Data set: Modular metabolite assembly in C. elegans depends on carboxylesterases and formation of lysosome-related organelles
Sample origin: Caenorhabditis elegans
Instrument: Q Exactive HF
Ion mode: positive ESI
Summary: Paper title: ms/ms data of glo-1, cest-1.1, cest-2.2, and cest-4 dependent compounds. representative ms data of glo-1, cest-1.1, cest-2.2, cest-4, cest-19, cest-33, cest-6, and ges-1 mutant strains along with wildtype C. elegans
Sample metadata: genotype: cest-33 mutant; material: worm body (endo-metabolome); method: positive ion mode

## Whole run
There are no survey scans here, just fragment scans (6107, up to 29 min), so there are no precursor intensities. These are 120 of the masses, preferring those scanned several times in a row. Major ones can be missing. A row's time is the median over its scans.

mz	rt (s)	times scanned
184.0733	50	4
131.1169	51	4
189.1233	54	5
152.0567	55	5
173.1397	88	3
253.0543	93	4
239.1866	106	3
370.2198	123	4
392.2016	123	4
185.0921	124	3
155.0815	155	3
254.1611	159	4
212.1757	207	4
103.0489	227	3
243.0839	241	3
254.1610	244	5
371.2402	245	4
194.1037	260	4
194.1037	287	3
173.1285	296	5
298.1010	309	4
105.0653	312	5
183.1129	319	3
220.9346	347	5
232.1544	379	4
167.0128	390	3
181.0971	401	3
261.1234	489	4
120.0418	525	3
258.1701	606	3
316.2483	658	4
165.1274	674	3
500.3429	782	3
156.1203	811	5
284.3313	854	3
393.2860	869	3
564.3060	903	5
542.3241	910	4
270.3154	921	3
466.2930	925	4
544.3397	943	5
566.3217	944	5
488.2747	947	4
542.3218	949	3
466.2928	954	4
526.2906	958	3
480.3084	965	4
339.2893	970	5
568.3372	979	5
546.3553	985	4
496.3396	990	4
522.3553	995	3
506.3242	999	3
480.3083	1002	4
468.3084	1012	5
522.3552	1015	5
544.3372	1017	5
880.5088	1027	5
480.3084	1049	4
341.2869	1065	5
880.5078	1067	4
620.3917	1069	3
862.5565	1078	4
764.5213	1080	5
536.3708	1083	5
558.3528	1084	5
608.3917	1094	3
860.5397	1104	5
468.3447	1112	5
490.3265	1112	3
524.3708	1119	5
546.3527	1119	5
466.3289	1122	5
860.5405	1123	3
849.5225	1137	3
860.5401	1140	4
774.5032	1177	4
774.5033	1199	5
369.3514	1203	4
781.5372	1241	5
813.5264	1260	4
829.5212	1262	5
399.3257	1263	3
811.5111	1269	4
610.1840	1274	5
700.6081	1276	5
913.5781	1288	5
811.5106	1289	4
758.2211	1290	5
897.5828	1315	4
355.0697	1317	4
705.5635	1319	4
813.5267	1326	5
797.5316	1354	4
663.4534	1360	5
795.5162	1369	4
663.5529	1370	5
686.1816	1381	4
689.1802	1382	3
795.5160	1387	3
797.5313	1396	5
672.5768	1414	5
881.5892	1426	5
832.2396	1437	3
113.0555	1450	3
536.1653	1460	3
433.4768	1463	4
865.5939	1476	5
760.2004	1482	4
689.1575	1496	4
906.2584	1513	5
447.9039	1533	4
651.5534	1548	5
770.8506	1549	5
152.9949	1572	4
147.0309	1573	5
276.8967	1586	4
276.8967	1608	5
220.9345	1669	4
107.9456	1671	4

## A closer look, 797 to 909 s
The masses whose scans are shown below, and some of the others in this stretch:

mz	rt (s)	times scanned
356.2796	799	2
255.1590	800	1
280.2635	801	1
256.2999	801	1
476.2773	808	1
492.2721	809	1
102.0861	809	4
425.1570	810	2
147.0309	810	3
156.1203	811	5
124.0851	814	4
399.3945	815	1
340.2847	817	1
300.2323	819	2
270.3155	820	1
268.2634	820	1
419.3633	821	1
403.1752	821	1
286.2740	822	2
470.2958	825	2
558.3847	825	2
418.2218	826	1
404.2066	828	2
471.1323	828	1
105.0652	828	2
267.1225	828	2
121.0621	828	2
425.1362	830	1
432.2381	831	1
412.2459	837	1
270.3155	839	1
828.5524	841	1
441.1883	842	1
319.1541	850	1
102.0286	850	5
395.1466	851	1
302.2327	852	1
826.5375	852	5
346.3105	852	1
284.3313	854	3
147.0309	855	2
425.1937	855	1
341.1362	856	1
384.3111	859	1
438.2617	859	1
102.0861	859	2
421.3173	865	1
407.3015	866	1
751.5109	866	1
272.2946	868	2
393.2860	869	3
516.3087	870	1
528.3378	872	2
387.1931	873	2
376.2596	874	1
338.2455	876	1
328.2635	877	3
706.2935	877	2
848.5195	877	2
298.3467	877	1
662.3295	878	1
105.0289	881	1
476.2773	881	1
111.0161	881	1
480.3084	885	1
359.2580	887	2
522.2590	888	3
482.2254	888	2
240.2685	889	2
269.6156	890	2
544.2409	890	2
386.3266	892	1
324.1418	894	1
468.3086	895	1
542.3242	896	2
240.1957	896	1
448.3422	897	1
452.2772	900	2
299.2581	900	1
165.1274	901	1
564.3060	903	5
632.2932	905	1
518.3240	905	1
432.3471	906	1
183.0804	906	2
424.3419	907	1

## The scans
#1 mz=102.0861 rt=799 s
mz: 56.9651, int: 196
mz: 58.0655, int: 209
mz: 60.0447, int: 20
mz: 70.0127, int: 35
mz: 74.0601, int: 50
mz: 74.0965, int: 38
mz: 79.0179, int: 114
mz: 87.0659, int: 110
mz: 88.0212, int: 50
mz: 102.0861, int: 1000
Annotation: No annotation.

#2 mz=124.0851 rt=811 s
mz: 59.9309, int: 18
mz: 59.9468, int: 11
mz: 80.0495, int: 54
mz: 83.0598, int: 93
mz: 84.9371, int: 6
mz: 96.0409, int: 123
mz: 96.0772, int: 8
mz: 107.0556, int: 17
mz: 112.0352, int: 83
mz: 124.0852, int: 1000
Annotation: Low-mass fragments fit 83.0598 C4H7N2+, 80.0495 C5H6N+.

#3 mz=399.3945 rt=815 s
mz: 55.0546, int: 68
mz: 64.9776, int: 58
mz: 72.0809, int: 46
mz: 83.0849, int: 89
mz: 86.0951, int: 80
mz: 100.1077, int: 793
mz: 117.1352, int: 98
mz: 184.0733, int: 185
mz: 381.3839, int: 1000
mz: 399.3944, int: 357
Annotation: The ion is C24H51N2O2+. This scan alone may not settle the call.

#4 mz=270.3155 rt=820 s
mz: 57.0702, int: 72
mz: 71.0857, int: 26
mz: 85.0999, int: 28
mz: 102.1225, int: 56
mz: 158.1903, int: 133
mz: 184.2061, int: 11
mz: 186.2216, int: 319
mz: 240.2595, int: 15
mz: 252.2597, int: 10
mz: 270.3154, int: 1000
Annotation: The ion is C18H40N+.
Annotated peaks: 57.0702: C4H9+; 71.0857: C5H11+; 85.0999: C6H13+; 158.1903: C10H24N+; 186.2216: C12H28N+; 270.3154: C18H40N+ (precursor)

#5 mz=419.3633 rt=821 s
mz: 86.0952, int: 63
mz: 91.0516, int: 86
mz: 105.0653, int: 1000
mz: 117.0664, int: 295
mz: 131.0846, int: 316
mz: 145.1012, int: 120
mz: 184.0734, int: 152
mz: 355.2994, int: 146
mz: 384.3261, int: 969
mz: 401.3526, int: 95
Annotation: Likely formula C26H46N2O2 ([M+H]+, ion C26H47N2O2+).

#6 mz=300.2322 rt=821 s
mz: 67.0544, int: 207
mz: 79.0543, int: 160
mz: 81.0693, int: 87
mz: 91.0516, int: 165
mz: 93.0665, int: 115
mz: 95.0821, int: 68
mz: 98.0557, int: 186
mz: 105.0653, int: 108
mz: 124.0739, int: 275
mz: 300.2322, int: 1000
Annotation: Low-mass fragments fit 81.0693 C6H9+, 79.0543 C6H7+.

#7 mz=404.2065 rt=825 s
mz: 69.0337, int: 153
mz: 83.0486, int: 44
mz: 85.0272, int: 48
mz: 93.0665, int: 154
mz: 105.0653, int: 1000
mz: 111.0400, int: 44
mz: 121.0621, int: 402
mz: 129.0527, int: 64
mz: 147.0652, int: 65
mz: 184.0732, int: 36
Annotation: Putatively Prazobind (C23H27N5O3, [M+H-H2O]+): COc1cc2nc(N3CCN(C(=O)C4=CC5C=CC4CC5)CC3)nc(N)c2cc1OC.
Annotated peaks: 69.0337: C4H5O+; 105.0653: C3H9N2O2+; 121.0621: C6H7N3+•; 147.0652: C7H7N4+

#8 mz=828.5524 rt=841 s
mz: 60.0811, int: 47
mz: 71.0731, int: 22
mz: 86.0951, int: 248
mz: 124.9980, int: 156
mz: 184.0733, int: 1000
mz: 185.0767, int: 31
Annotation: phosphatidylcholine; PC 40:9; C48H78NO8P; [M+H]+.
Annotated peaks: 60.0811: C3H10N+; 86.0951: C5H12N+; 184.0733: C5H15NO4P+

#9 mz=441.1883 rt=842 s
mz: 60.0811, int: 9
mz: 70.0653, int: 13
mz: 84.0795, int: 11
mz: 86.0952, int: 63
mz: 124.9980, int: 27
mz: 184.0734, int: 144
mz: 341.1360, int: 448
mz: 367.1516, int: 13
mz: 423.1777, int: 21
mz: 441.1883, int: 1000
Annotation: Unknown.

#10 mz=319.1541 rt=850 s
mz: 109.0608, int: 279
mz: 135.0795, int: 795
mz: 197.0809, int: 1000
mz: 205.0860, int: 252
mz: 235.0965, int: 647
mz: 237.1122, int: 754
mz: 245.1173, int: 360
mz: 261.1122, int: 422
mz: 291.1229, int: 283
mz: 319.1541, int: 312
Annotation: Low-mass fragments fit 135.0795 C9H11O+.

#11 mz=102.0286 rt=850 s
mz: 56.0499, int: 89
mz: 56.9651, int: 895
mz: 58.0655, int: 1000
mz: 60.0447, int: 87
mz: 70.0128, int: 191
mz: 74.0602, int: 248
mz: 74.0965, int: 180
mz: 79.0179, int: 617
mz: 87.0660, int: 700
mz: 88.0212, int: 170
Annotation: Unassigned.

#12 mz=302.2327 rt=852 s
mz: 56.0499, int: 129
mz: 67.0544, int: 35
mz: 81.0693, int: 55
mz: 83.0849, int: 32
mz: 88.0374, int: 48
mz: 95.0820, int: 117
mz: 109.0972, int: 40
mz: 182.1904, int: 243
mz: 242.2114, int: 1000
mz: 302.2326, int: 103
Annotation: Likely formula C16H31NO4 ([M+H]+, ion C16H32NO4+).

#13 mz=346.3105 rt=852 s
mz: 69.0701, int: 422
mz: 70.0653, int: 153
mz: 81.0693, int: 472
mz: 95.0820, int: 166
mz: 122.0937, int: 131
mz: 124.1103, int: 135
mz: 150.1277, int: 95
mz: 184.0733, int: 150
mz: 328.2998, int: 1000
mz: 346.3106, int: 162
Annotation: Likely formula C23H39NO ([M+H]+, ion C23H40NO+).

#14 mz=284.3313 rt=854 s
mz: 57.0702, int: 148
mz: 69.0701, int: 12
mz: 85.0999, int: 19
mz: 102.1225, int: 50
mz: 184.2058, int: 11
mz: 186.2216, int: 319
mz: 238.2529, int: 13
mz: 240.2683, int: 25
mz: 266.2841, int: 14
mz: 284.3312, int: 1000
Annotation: The ion is C19H42N+.
Annotated peaks: 57.0702: C4H9+; 85.0999: C6H13+; 186.2216: C12H28N+; 240.2683: C16H34N+; 284.3312: C19H42N+ (precursor)

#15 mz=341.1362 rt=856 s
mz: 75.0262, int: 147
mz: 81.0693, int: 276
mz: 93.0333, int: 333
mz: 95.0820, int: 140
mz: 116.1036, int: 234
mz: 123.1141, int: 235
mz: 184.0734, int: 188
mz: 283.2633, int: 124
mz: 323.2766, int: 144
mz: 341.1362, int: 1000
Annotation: Low-mass fragments fit 93.0333 C6H5O+, 81.0693 C6H9+.

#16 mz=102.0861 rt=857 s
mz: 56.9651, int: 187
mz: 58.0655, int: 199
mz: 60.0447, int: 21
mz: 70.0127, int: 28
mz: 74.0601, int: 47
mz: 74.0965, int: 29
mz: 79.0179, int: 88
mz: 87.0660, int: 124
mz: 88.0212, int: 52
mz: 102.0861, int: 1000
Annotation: Unknown.

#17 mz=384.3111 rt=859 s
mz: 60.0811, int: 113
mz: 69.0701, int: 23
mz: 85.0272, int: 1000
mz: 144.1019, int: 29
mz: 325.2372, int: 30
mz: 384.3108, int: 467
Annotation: CAR 15:1, C22H41NO4, [M+H]+; acylcarnitine by its class-specific fragments.
Annotated peaks: 60.0811: C3H10N+; 85.0272: C4H5O2+; 384.3108: C22H42NO4+ (precursor)

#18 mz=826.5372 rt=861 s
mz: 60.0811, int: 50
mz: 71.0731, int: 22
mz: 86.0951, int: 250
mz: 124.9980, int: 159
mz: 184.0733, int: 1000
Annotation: Tentative composition C46H78NNaO8P+. This ion alone may not settle the call.
Annotated peaks: 60.0811: C3H10N+; 86.0951: C5H12N+

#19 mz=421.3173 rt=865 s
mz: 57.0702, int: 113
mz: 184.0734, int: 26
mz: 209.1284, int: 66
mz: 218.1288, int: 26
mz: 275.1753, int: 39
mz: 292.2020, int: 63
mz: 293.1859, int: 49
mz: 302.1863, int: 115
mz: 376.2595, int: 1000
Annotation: Tentative composition C23H41N4O3+.

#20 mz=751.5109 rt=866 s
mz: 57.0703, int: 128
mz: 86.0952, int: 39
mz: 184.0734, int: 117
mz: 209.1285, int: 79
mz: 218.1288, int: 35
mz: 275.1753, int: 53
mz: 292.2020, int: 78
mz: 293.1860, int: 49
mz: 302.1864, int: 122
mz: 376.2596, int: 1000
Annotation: Tentative composition C42H67N6O6+.
Annotated peaks: 57.0703: C4H9+; 302.1864: C19H26O3+•

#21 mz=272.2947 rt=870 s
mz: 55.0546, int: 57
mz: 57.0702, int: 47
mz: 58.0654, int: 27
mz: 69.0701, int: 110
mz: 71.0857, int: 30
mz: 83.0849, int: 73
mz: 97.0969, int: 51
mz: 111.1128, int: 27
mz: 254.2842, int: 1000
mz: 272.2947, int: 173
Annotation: The ion is C17H38NO+.

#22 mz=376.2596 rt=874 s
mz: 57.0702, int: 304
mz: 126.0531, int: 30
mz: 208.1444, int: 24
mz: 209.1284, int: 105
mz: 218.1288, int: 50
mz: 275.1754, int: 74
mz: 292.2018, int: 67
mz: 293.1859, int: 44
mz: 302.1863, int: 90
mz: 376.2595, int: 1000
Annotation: Likely CC(C)(C)C(=O)Nc1cc(NC(=O)C(C)(C)C)cc(NC(=O)C(C)(C)C)c1 (C21H33N3O3, [M+H]+). Class: Benzene and substituted derivatives.
Annotated peaks: 57.0702: C4H9+; 209.1284: C11H17N2O2+; 218.1288: C14H18O2+•; 292.2018: C18H28O3+•; 302.1863: C19H26O3+•; 376.2595: C21H34N3O3+ (precursor)
Possible structures for C21H33N3O3 [M+H]+ (probability): CC(C)(C)C(=O)Nc1cc(NC(=O)C(C)(C)C)cc(NC(=O)C(C)(C)C)c1 0.75; something else 0.25

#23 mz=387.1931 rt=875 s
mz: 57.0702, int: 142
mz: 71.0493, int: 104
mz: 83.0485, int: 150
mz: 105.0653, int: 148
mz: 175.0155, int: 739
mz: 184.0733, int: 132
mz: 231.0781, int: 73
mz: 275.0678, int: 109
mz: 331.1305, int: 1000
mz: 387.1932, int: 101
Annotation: Low-mass fragments fit 105.0653 C3H9N2O2+, 83.0485 C5H7O+.

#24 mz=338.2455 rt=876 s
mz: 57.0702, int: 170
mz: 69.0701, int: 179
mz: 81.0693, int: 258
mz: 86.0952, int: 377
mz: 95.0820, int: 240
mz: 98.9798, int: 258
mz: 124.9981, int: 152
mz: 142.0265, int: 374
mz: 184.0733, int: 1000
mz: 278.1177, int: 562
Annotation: Low-mass fragments fit 81.0693 C6H9+.

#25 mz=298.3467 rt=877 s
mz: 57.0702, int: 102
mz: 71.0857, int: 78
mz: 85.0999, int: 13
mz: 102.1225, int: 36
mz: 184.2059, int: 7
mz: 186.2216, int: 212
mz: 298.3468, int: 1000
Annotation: The ion is C20H44N+. Class: Organonitrogen compounds.
Annotated peaks: 57.0702: C4H9+; 71.0857: C5H11+; 85.0999: C6H13+; 186.2216: C12H28N+; 298.3468: C20H44N+ (precursor)

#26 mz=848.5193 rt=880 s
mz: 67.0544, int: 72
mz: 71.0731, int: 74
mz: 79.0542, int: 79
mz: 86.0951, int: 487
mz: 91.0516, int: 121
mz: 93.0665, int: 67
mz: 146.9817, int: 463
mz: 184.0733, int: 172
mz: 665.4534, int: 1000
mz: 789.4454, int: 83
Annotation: Likely formula C48H76NO8P ([M+Na]+, ion C48H76NNaO8P+).
Annotated peaks: 67.0544: C5H7+; 79.0542: C6H7+; 86.0951: C5H12N+; 146.9817: C2H5NaO4P+; 665.4534: C45H61O4+

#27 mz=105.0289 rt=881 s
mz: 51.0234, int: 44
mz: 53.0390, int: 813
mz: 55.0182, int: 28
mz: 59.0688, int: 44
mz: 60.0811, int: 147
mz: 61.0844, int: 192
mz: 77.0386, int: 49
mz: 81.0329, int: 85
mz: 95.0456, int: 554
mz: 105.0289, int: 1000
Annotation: Low-mass fragments fit 81.0329 C5H5O+.

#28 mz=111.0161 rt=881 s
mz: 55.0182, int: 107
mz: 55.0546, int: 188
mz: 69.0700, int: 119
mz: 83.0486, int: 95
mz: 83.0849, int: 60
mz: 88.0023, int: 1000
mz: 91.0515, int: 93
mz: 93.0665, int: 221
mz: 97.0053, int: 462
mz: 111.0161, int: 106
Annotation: Not annotated.

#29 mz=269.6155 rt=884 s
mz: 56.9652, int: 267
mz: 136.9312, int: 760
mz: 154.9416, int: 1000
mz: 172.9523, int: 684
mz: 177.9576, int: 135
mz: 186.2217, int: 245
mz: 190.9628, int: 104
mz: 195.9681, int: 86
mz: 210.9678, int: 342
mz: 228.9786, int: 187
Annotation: Reads as inorganic or metal-containing ion.

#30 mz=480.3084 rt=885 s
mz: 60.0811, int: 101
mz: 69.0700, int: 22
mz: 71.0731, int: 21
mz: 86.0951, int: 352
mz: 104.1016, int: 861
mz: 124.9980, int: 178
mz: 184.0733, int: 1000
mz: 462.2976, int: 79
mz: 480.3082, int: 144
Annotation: Tentatively the lipid LPC 15:1 (C23H46NO7P, [M+H]+).
Annotated peaks: 60.0811: C3H10N+; 86.0951: C5H12N+; 184.0733: C5H15NO4P+; 480.3082: C23H47NO7P+ (precursor)

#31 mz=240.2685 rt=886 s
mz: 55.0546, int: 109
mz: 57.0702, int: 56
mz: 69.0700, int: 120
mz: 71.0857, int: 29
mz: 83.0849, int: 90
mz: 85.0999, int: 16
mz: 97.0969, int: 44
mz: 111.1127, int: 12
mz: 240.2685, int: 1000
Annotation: The ion is C16H34N+.
Annotated peaks: 55.0546: C4H7+; 57.0702: C4H9+; 69.0700: C5H9+; 71.0857: C5H11+; 83.0849: C6H11+; 85.0999: C6H13+; 240.2685: C16H34N+ (precursor)

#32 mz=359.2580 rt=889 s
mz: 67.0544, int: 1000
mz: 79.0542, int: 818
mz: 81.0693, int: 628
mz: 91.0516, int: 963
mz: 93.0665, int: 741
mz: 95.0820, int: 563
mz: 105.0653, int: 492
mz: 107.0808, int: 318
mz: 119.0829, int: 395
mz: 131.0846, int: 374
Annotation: Low-mass fragments fit 131.0846 C10H11+, 107.0808 C3H11N2O2+, 105.0653 C3H9N2O2+, 81.0693 C6H9+, 79.0542 C6H7+.

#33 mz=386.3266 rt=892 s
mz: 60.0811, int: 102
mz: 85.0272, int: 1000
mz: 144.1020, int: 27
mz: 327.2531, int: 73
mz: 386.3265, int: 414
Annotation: Level 3: CAR 15:0 | C22H43NO4 | [M+H]+.
Annotated peaks: 60.0811: C3H10N+; 85.0272: C4H5O2+; 386.3265: C22H44NO4+ (precursor)

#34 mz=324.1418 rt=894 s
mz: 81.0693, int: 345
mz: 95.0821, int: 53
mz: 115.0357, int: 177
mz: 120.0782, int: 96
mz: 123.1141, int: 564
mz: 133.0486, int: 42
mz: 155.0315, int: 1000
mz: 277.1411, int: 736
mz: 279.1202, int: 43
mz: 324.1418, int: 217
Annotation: Likely formula C14H23NO6 ([M+Na]+, ion C14H23NNaO6+).
Annotated peaks: 81.0693: C6H9+; 115.0357: C3H8NaO3+; 120.0782: C6H11NNa+; 133.0486: C5H9O4+; 155.0315: C5H8NaO4+; 324.1418: C14H23NNaO6+ (precursor)

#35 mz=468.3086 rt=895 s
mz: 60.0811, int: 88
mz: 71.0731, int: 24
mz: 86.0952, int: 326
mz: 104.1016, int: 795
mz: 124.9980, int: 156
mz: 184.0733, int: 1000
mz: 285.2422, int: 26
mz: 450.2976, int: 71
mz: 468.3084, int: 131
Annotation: Tentative composition C22H47NO7P+. This ion alone may not settle the call.
Annotated peaks: 60.0811: C3H10N+; 86.0952: C5H12N+; 184.0733: C5H15NO4P+; 468.3084: C22H47NO7P+ (precursor)

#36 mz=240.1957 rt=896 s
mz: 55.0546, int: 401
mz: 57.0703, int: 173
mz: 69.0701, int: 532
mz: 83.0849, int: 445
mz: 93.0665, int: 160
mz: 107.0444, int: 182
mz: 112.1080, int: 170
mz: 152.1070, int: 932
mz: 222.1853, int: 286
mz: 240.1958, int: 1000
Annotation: Likely formula C14H25NO2 ([M+H]+, ion C14H26NO2+).
Annotated peaks: 55.0546: C4H7+; 57.0703: C4H9+; 69.0701: C5H9+; 83.0849: C6H11+; 152.1070: C9H14NO+; 240.1958: C14H26NO2+ (precursor)

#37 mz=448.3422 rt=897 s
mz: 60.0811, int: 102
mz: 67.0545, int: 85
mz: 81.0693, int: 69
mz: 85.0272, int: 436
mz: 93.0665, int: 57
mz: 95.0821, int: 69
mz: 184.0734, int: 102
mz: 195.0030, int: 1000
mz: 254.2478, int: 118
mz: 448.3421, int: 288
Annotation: Lipid: CAR 20:4 (C27H45NO4, [M+H]+).
Annotated peaks: 60.0811: C3H10N+; 67.0545: C5H7+; 81.0693: C6H9+; 85.0272: C4H5O2+; 448.3421: C27H46NO4+ (precursor)

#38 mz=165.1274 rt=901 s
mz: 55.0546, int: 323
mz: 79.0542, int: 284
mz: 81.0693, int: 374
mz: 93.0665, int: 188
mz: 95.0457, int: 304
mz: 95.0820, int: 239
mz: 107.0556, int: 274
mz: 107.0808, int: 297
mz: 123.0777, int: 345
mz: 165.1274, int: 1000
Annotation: Tentative composition C11H17O+. The call may need more than this one scan.

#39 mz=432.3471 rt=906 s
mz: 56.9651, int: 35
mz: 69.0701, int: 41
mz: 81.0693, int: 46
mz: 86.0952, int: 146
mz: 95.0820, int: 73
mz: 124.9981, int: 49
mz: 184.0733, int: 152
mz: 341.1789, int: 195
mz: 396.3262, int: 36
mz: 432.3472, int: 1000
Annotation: Low-mass fragments fit 81.0693 C6H9+.

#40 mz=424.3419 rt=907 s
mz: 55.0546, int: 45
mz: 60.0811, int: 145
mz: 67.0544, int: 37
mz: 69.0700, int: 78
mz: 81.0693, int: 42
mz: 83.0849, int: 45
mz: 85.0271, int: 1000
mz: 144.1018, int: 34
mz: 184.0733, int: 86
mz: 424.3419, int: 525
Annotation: Tentative composition C25H46NO4+. The call may need more than this one scan.
Annotated peaks: 55.0546: C4H7+; 60.0811: C3H10N+; 69.0700: C5H9+; 81.0693: C6H9+; 83.0849: C6H11+; 85.0271: C4H5O2+; 424.3419: C25H46NO4+ (precursor)

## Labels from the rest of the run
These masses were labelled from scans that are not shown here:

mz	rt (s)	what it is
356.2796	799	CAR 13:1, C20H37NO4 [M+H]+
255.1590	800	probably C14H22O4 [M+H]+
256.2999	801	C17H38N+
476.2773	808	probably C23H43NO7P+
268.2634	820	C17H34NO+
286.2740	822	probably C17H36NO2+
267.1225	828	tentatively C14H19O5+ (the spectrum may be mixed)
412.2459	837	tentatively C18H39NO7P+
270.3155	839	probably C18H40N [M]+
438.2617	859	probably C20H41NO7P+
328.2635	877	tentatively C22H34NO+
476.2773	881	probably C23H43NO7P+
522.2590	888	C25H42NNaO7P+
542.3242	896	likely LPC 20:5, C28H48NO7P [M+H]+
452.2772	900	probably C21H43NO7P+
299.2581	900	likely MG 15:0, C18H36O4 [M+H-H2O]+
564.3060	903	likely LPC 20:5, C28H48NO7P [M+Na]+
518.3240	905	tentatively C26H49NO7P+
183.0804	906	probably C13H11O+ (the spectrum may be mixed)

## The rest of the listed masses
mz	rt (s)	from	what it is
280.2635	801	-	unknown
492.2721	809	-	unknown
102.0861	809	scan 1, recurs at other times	unknown (perhaps background, or a peak's tail)
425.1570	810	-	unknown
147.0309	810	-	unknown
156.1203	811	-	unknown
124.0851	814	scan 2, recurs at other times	unknown (perhaps background, or a peak's tail)
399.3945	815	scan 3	probably C24H51N2O2+
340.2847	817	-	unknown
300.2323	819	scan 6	unknown
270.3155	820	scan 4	C18H40N+
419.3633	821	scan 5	probably C26H46N2O2 [M+H]+
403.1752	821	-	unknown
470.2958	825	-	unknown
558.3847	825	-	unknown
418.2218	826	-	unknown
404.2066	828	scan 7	putatively Prazobind, C23H27N5O3 [M+H-H2O]+
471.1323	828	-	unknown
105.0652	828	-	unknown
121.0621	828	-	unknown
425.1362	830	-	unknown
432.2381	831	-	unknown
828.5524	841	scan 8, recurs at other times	PC 40:9, C48H78NO8P [M+H]+ (perhaps background, or a peak's tail)
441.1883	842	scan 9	unknown
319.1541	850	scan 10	unknown
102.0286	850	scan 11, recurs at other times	unknown (perhaps background, or a peak's tail)
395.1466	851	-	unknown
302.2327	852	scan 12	probably C16H31NO4 [M+H]+
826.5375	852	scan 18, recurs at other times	tentatively C46H78NNaO8P+ (perhaps background, or a peak's tail)
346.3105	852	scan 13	probably C23H39NO [M+H]+
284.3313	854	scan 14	C19H42N+
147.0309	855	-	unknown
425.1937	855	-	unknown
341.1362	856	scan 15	unknown
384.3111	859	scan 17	CAR 15:1, C22H41NO4 [M+H]+
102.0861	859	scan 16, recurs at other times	unknown (perhaps background, or a peak's tail)
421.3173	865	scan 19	tentatively C23H41N4O3+
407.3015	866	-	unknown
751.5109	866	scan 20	tentatively C42H67N6O6+
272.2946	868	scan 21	probably C17H38NO+
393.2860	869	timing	probably [M+NH4]+ of the molecule that gives 376.2596 (C21H33N3O3), usually a lab contaminant
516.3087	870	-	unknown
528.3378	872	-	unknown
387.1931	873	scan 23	unknown
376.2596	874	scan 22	likely CC(C)(C)C(=O)Nc1cc(NC(=O)C(C)(C)C)cc(NC(=O)C(C)(C)C)c1, C21H33N3O3 [M+H]+, usually a lab contaminant
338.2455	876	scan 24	unknown
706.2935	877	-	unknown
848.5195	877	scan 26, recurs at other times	probably C48H76NO8P [M+Na]+ (perhaps background, or a peak's tail)
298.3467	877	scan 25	C20H44N+
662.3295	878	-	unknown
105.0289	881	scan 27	unknown
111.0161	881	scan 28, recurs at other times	unknown (perhaps background, or a peak's tail)
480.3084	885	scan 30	tentatively LPC 15:1, C23H46NO7P [M+H]+
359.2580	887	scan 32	unknown
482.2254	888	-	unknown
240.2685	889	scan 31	C16H34N+
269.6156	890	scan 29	probably an inorganic or metal-containing ion
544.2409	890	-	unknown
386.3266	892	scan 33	CAR 15:0, C22H43NO4 [M+H]+
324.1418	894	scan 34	probably C14H23NO6 [M+Na]+
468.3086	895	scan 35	tentatively C22H47NO7P+
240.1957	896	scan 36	probably C14H25NO2 [M+H]+
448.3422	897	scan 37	CAR 20:4, C27H45NO4 [M+H]+
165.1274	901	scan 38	tentatively C11H17O+
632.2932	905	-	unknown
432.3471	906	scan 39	unknown
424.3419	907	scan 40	tentatively C25H46NO4+

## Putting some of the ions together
- At 874 s, 2 masses probably come from one molecule, likely CC(C)(C)C(=O)Nc1cc(NC(=O)C(C)(C)C)cc(NC(=O)C(C)(C)C)c1 (C21H33N3O3), usually a lab contaminant: 376.2596 [M+H]+ and 393.2860 [M+NH4]+.